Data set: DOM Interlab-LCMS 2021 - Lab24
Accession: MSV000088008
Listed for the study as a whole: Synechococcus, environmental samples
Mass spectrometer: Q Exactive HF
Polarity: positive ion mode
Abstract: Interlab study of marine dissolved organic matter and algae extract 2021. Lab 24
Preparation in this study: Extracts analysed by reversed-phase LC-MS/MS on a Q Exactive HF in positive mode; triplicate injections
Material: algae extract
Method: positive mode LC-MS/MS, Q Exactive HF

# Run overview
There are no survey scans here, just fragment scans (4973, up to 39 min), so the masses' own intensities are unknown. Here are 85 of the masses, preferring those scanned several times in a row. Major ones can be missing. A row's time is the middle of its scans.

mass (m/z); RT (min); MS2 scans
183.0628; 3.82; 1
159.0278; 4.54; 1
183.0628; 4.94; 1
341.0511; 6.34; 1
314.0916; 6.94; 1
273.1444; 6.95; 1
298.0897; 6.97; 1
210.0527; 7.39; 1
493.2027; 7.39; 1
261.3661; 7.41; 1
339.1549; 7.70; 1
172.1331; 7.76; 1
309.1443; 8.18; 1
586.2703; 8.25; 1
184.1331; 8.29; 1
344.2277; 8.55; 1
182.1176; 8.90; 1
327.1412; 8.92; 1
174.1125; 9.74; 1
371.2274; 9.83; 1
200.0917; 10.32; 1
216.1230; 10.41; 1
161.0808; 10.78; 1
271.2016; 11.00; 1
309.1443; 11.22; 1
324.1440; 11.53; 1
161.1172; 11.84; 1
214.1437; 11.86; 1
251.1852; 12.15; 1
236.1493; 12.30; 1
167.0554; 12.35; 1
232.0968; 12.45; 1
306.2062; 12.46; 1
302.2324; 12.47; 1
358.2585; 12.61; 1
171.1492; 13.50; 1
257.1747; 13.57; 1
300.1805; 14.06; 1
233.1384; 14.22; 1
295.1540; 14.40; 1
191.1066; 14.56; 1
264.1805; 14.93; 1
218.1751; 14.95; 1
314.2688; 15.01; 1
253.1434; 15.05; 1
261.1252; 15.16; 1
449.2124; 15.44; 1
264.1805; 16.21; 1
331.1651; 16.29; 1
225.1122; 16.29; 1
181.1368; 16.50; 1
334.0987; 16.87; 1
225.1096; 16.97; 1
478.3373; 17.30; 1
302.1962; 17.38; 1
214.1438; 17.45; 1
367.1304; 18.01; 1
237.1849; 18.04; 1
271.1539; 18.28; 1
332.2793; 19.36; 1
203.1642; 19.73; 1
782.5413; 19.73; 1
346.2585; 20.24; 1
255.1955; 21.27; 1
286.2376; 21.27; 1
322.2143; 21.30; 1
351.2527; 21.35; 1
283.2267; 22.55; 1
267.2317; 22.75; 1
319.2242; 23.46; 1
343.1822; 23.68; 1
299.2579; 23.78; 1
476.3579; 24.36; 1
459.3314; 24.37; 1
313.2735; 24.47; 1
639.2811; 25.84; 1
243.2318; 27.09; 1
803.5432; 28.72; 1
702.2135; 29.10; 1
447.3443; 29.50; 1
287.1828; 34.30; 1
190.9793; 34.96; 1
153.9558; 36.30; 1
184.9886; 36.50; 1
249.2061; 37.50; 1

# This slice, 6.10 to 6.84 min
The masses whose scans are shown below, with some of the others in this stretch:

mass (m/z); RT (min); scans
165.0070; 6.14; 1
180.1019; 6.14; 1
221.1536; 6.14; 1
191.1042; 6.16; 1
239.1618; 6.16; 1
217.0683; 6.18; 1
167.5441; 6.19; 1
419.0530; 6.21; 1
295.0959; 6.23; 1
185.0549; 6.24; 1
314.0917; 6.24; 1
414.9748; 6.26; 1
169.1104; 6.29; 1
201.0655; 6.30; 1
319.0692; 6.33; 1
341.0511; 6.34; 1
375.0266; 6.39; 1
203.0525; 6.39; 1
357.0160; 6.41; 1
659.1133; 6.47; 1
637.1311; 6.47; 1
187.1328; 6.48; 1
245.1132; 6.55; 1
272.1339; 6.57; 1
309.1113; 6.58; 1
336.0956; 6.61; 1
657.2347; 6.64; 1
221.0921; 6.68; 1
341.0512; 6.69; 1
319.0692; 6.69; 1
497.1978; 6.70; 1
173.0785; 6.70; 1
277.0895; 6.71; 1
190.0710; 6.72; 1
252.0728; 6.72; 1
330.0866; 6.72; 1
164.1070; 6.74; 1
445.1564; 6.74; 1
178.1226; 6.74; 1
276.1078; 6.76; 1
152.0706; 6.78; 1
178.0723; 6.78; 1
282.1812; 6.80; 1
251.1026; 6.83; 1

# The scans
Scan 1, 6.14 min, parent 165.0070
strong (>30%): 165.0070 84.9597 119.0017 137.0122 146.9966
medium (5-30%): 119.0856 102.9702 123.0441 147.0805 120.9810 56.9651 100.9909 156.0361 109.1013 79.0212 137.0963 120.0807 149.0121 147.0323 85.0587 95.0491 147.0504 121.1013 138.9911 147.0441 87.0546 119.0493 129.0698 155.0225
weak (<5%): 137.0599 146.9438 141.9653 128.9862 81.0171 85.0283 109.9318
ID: Reads as calcium adduct ion (CaC3H9O5+).

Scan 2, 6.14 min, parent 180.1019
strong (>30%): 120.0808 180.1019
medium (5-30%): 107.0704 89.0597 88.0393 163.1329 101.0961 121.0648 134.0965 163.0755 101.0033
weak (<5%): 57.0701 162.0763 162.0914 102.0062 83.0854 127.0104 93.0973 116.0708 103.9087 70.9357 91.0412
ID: [M+H]+ of C10H13NO2; a weak lead is Methyl l-phenylalaninate, COC(=O)C(N)Cc1ccccc1 or something close to it.
Peak formulas, by exact mass: 57.0701 = C4H9+ | 88.0393 = C3H6NO2+ (loss of C7H8) | 120.0808 = C8H10N+ (loss of C2H4O2) | 121.0648 = C8H9O+ (loss of C2H5NO) | 134.0965 = C9H12N+ (loss of CH2O2) | 163.0755 = C10H11O2+ (loss of NH3) | 180.1019 = C10H14NO2+ precursor
Possible structures for C10H13NO2 [M+H]+ (probability): Methyl l-phenylalaninate, COC(=O)C(N)Cc1ccccc1: 0.35 | not listed: 0.65

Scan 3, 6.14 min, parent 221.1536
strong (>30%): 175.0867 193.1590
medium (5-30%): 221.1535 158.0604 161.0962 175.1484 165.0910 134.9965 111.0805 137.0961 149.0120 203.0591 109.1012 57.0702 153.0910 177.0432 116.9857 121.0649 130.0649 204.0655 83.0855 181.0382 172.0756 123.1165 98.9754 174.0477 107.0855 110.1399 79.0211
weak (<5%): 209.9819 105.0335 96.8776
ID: Likely formula C14H20O2 ([M+H]+, ion C14H21O2+).

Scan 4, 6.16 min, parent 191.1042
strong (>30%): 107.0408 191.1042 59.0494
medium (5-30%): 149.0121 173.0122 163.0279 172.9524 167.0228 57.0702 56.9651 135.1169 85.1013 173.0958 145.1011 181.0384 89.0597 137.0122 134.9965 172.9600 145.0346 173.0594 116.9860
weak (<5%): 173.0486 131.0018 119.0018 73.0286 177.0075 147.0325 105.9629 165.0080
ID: Best ion formula, uncertain: C10H16NaO2+. A better scan would help confirm this.

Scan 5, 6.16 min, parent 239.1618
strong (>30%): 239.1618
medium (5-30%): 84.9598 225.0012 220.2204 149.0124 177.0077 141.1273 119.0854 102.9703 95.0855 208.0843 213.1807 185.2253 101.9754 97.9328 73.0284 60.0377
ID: Best ion formula, uncertain: C12H24NaO3+. This ion alone may not settle the call.

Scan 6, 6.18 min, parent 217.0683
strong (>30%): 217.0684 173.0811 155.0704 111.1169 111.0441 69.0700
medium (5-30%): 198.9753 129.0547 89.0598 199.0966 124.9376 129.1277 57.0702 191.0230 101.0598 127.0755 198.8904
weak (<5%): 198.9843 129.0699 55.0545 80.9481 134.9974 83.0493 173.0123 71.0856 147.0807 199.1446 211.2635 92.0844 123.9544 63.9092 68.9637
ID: Best ion formula, uncertain: C7H14NaO6+. This spectrum alone may not be enough to confirm it.

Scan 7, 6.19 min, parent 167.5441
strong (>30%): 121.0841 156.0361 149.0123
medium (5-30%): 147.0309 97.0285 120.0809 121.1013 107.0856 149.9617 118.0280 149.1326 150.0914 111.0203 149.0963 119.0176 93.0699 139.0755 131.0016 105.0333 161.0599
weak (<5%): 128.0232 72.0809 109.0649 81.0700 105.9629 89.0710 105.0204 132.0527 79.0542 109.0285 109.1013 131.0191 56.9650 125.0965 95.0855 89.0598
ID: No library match. No confident formula.

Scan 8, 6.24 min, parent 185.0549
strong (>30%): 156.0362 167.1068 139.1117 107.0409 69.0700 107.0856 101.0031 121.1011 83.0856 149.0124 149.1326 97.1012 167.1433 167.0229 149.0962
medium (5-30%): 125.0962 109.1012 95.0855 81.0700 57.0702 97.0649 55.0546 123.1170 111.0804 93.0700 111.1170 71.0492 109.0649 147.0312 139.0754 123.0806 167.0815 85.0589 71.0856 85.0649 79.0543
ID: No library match. No confident formula. Fragments with one fitting formula: 85.0649 C5H9O+, 71.0492 C4H7O+, 55.0546 C4H7+.

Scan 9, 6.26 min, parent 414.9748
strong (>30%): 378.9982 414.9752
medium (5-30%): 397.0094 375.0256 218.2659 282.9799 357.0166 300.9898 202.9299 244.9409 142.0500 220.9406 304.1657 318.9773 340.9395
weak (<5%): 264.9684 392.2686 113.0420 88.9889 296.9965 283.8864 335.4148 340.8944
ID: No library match. No confident formula. Mass differences fit HCl to 378.9982. Fragments with one fitting formula: 142.0500 C6H8NO3+.

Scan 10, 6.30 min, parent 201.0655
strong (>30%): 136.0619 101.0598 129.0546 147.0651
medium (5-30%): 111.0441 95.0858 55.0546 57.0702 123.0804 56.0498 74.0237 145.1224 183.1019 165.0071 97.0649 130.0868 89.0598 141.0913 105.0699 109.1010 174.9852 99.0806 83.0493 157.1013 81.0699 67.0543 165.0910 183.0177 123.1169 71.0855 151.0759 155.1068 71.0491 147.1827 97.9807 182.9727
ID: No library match. No confident formula. Fragments with one fitting formula: 136.0619 C5H6N5+, 123.0804 C8H11O+, 109.1010 C8H13+, 97.0649 C6H9O+, 89.0598 C4H9O2+, 83.0493 C5H7O+, 71.0855 C5H11+, 71.0491 C4H7O+, 67.0543 C5H7+, 56.0498 C3H6N+, 55.0546 C4H7+. Possible markers: 136.0619 (protonated adenine).

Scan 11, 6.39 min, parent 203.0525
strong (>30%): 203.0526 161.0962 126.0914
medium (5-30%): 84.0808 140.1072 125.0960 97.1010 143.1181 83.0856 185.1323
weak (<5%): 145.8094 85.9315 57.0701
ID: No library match. No confident formula.

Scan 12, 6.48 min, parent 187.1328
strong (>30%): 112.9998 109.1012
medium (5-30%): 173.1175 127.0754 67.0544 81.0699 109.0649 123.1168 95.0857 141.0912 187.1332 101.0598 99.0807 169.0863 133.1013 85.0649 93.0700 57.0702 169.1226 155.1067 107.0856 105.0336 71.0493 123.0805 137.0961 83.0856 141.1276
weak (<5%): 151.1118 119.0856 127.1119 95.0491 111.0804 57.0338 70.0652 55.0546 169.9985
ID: Likely formula C10H18O3 ([M+H]+, ion C10H19O3+).
Peak formulas, by exact mass: 57.0702 = C4H9+ | 67.0544 = C5H7+ | 71.0493 = C4H7O+ | 81.0699 = C6H9+ | 83.0856 = C6H11+ | 85.0649 = C5H9O+ | 93.0700 = C7H9+ | 95.0491 = C6H7O+ | 95.0857 = C7H11+ (loss of C3H8O3) | 99.0807 = C6H11O+ (loss of C4H8O2) | 101.0598 = C5H9O2+ (loss of C5H10O) | 107.0856 = C8H11+ | 109.0649 = C7H9O+ | 109.1012 = C8H13+ (loss of C2H6O3) | 111.0804 = C7H11O+ (loss of C3H8O2) | 119.0856 = C9H11+ | 123.0805 = C8H11O+ | 123.1168 = C9H15+ (loss of CH2O2 + H2O) | 127.0754 = C7H11O2+ (loss of C3H8O) | 127.1119 = C8H15O+ (loss of C2H4O2) | 133.1013 = C10H13+ (loss of 3 H2O) | 137.0961 = C9H13O+ | 141.0912 = C8H13O2+ (loss of C2H6O) | 141.1276 = C9H17O+ (loss of CH2O2) | 151.1118 = C10H15O+ (loss of 2 H2O) | 155.1067 = C9H15O2+ (loss of CH4O) | 169.1226 = C10H17O2+ (loss of H2O) | 173.1175 = C9H17O3+ (loss of CH2) | 187.1332 = C10H19O3+ precursor

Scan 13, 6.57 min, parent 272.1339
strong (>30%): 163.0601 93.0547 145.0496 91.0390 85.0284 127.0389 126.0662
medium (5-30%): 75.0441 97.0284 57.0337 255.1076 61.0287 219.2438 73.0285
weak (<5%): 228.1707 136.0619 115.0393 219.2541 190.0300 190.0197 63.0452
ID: [M+NH4]+ of C9H18O8; a weak lead is 2-(alpha-galactosyl)glycerol, OCC(CO)OC1OC(CO)C(O)C(O)C1O or something close to it. Likely class: Glycerolipids.
Peak formulas, by exact mass: 57.0337 = C3H5O+ | 61.0287 = C2H5O2+ | 73.0285 = C3H5O2+ | 75.0441 = C3H7O2+ | 85.0284 = C4H5O2+ | 91.0390 = C3H7O3+ | 93.0547 = C3H9O3+ | 97.0284 = C5H5O2+ | 115.0393 = C5H7O3+ | 127.0389 = C6H7O3+ | 145.0496 = C6H9O4+ | 163.0601 = C6H11O5+ | 255.1076 = C9H19O8+ (loss of NH3)

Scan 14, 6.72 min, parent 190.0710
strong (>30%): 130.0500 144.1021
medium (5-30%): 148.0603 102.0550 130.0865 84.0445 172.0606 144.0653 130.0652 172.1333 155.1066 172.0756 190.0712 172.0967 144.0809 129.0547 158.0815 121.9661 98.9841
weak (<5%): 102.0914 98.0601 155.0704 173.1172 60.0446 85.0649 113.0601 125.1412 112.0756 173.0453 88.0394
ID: [M+H]+ of C7H11NO5; best candidate, uncertain: N-acetyl-dl-glutamic acid, CC(=O)NC(CCC(=O)O)C(=O)O. Likely class: Carboxylic acids and derivatives.
Peak formulas, by exact mass: 60.0446 = C2H6NO+ | 84.0445 = C4H6NO+ | 85.0649 = C5H9O+ | 98.0601 = C5H8NO+ (loss of C2H4O4) | 102.0550 = C4H8NO2+ (loss of C3H4O3) | 102.0914 = C5H12NO+ (loss of C2O4) | 113.0601 = C6H9O2+ (loss of CH3NO3) | 129.0547 = C6H9O3+ (loss of CH3NO2) | 130.0500 = C5H8NO3+ (loss of C2H4O2) | 144.0653 = C6H10NO3+ (loss of CH2O2) | 148.0603 = C5H10NO4+ (loss of C2H2O) | 172.0606 = C7H10NO4+ (loss of H2O) | 190.0712 = C7H12NO5+ precursor
Possible structures for C7H11NO5 [M+H]+ (probability): N-acetyl-dl-glutamic acid, CC(=O)NC(CCC(=O)O)C(=O)O: 0.54 | not listed: 0.46

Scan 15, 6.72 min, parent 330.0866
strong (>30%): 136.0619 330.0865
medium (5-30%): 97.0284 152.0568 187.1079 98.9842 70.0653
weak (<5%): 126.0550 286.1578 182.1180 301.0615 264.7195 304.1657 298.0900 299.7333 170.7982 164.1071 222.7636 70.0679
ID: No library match. Candidate ion formulas, none certain: C11H16N5O5S+, score 0.84. If right, neutral C11H15N5O5S, [M+H]+. If C11H16N5O5S+: fragments: 187.1079 C8H15N2O3+, 152.0568 C5H6N5O+, 136.0619 C5H6N5+, 126.0550 C6H8NO2+, 97.0284 C5H5O2+, 70.0653 C4H8N+.

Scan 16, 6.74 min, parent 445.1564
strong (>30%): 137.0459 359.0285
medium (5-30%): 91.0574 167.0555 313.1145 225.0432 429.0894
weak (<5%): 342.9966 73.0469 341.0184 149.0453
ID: Reads as siloxane background ion.

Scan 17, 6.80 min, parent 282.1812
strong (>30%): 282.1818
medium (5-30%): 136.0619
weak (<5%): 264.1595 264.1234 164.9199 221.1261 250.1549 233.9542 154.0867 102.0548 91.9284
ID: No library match. No confident formula. Fragments with one fitting formula: 154.0867 C8H12NO2+, 102.0548 C4H8NO2+.

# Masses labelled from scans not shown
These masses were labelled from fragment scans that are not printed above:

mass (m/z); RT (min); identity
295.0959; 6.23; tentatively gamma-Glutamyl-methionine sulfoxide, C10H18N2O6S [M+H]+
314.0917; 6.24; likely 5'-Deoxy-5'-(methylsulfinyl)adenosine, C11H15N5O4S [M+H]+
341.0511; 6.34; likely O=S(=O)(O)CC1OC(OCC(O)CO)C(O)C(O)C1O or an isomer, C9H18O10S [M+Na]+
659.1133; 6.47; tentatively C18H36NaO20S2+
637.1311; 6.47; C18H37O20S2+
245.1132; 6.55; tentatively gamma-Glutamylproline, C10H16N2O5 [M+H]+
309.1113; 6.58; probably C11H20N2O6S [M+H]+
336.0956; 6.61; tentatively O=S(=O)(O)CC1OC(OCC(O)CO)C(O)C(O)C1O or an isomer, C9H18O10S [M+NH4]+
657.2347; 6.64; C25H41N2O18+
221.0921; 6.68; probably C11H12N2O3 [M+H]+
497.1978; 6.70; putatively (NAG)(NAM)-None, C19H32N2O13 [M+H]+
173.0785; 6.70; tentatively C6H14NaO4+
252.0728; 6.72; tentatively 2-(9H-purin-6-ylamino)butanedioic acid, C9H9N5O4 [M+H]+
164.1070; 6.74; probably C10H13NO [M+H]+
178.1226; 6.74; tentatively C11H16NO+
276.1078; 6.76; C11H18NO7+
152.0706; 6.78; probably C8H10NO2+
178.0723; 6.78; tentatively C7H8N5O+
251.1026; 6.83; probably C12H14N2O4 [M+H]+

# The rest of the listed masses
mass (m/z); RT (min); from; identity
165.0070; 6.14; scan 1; probably a calcium adduct ion
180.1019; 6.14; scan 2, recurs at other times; tentatively Methyl l-phenylalaninate or an isomer, C10H13NO2 [M+H]+ (perhaps background, or a peak's tail)
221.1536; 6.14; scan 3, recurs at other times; probably C14H20O2 [M+H]+ (perhaps background, or a peak's tail)
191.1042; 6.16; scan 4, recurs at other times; tentatively C10H16NaO2+ (perhaps background, or a peak's tail)
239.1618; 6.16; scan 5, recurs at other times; tentatively C12H24NaO3+ (perhaps background, or a peak's tail)
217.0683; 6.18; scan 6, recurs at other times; tentatively C7H14NaO6+ (perhaps background, or a peak's tail)
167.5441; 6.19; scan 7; not assigned
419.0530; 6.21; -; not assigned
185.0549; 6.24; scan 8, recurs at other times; not assigned (perhaps background, or a peak's tail)
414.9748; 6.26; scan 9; not assigned
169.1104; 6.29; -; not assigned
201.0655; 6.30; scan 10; not assigned
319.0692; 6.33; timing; probably [M+H]+ of the molecule that gives 341.0511 (likely O=S(=O)(O)CC1OC(OCC(O)CO)C(O)C(O)C1O or an isomer)
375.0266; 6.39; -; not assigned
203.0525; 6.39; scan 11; not assigned
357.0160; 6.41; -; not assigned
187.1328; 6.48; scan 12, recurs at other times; probably C10H18O3 [M+H]+ (perhaps background, or a peak's tail)
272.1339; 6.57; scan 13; tentatively 2-(alpha-galactosyl)glycerol or an isomer, C9H18O8 [M+NH4]+
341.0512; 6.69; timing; probably [M+Na]+ of the molecule that gives 336.0956 (tentatively O=S(=O)(O)CC1OC(OCC(O)CO)C(O)C(O)C1O or an isomer)
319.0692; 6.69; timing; probably [M+H]+ of the molecule that gives 336.0956 (tentatively O=S(=O)(O)CC1OC(OCC(O)CO)C(O)C(O)C1O or an isomer)
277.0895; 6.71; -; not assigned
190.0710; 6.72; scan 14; tentatively N-acetyl-dl-glutamic acid, C7H11NO5 [M+H]+
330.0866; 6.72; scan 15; not assigned
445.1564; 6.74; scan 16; probably a siloxane background ion
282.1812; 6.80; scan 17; not assigned

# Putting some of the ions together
- At 6.34 min, 2 masses probably come from one molecule, likely O=S(=O)(O)CC1OC(OCC(O)CO)C(O)C(O)C1O or an isomer (C9H18O10S): 341.0511 [M+Na]+ and 319.0692 [M+H]+.
- At 6.61 min, 3 masses probably come from one molecule, tentatively O=S(=O)(O)CC1OC(OCC(O)CO)C(O)C(O)C1O or an isomer (C9H18O10S): 336.0956 [M+NH4]+, 319.0692 [M+H]+ and 341.0512 [M+Na]+.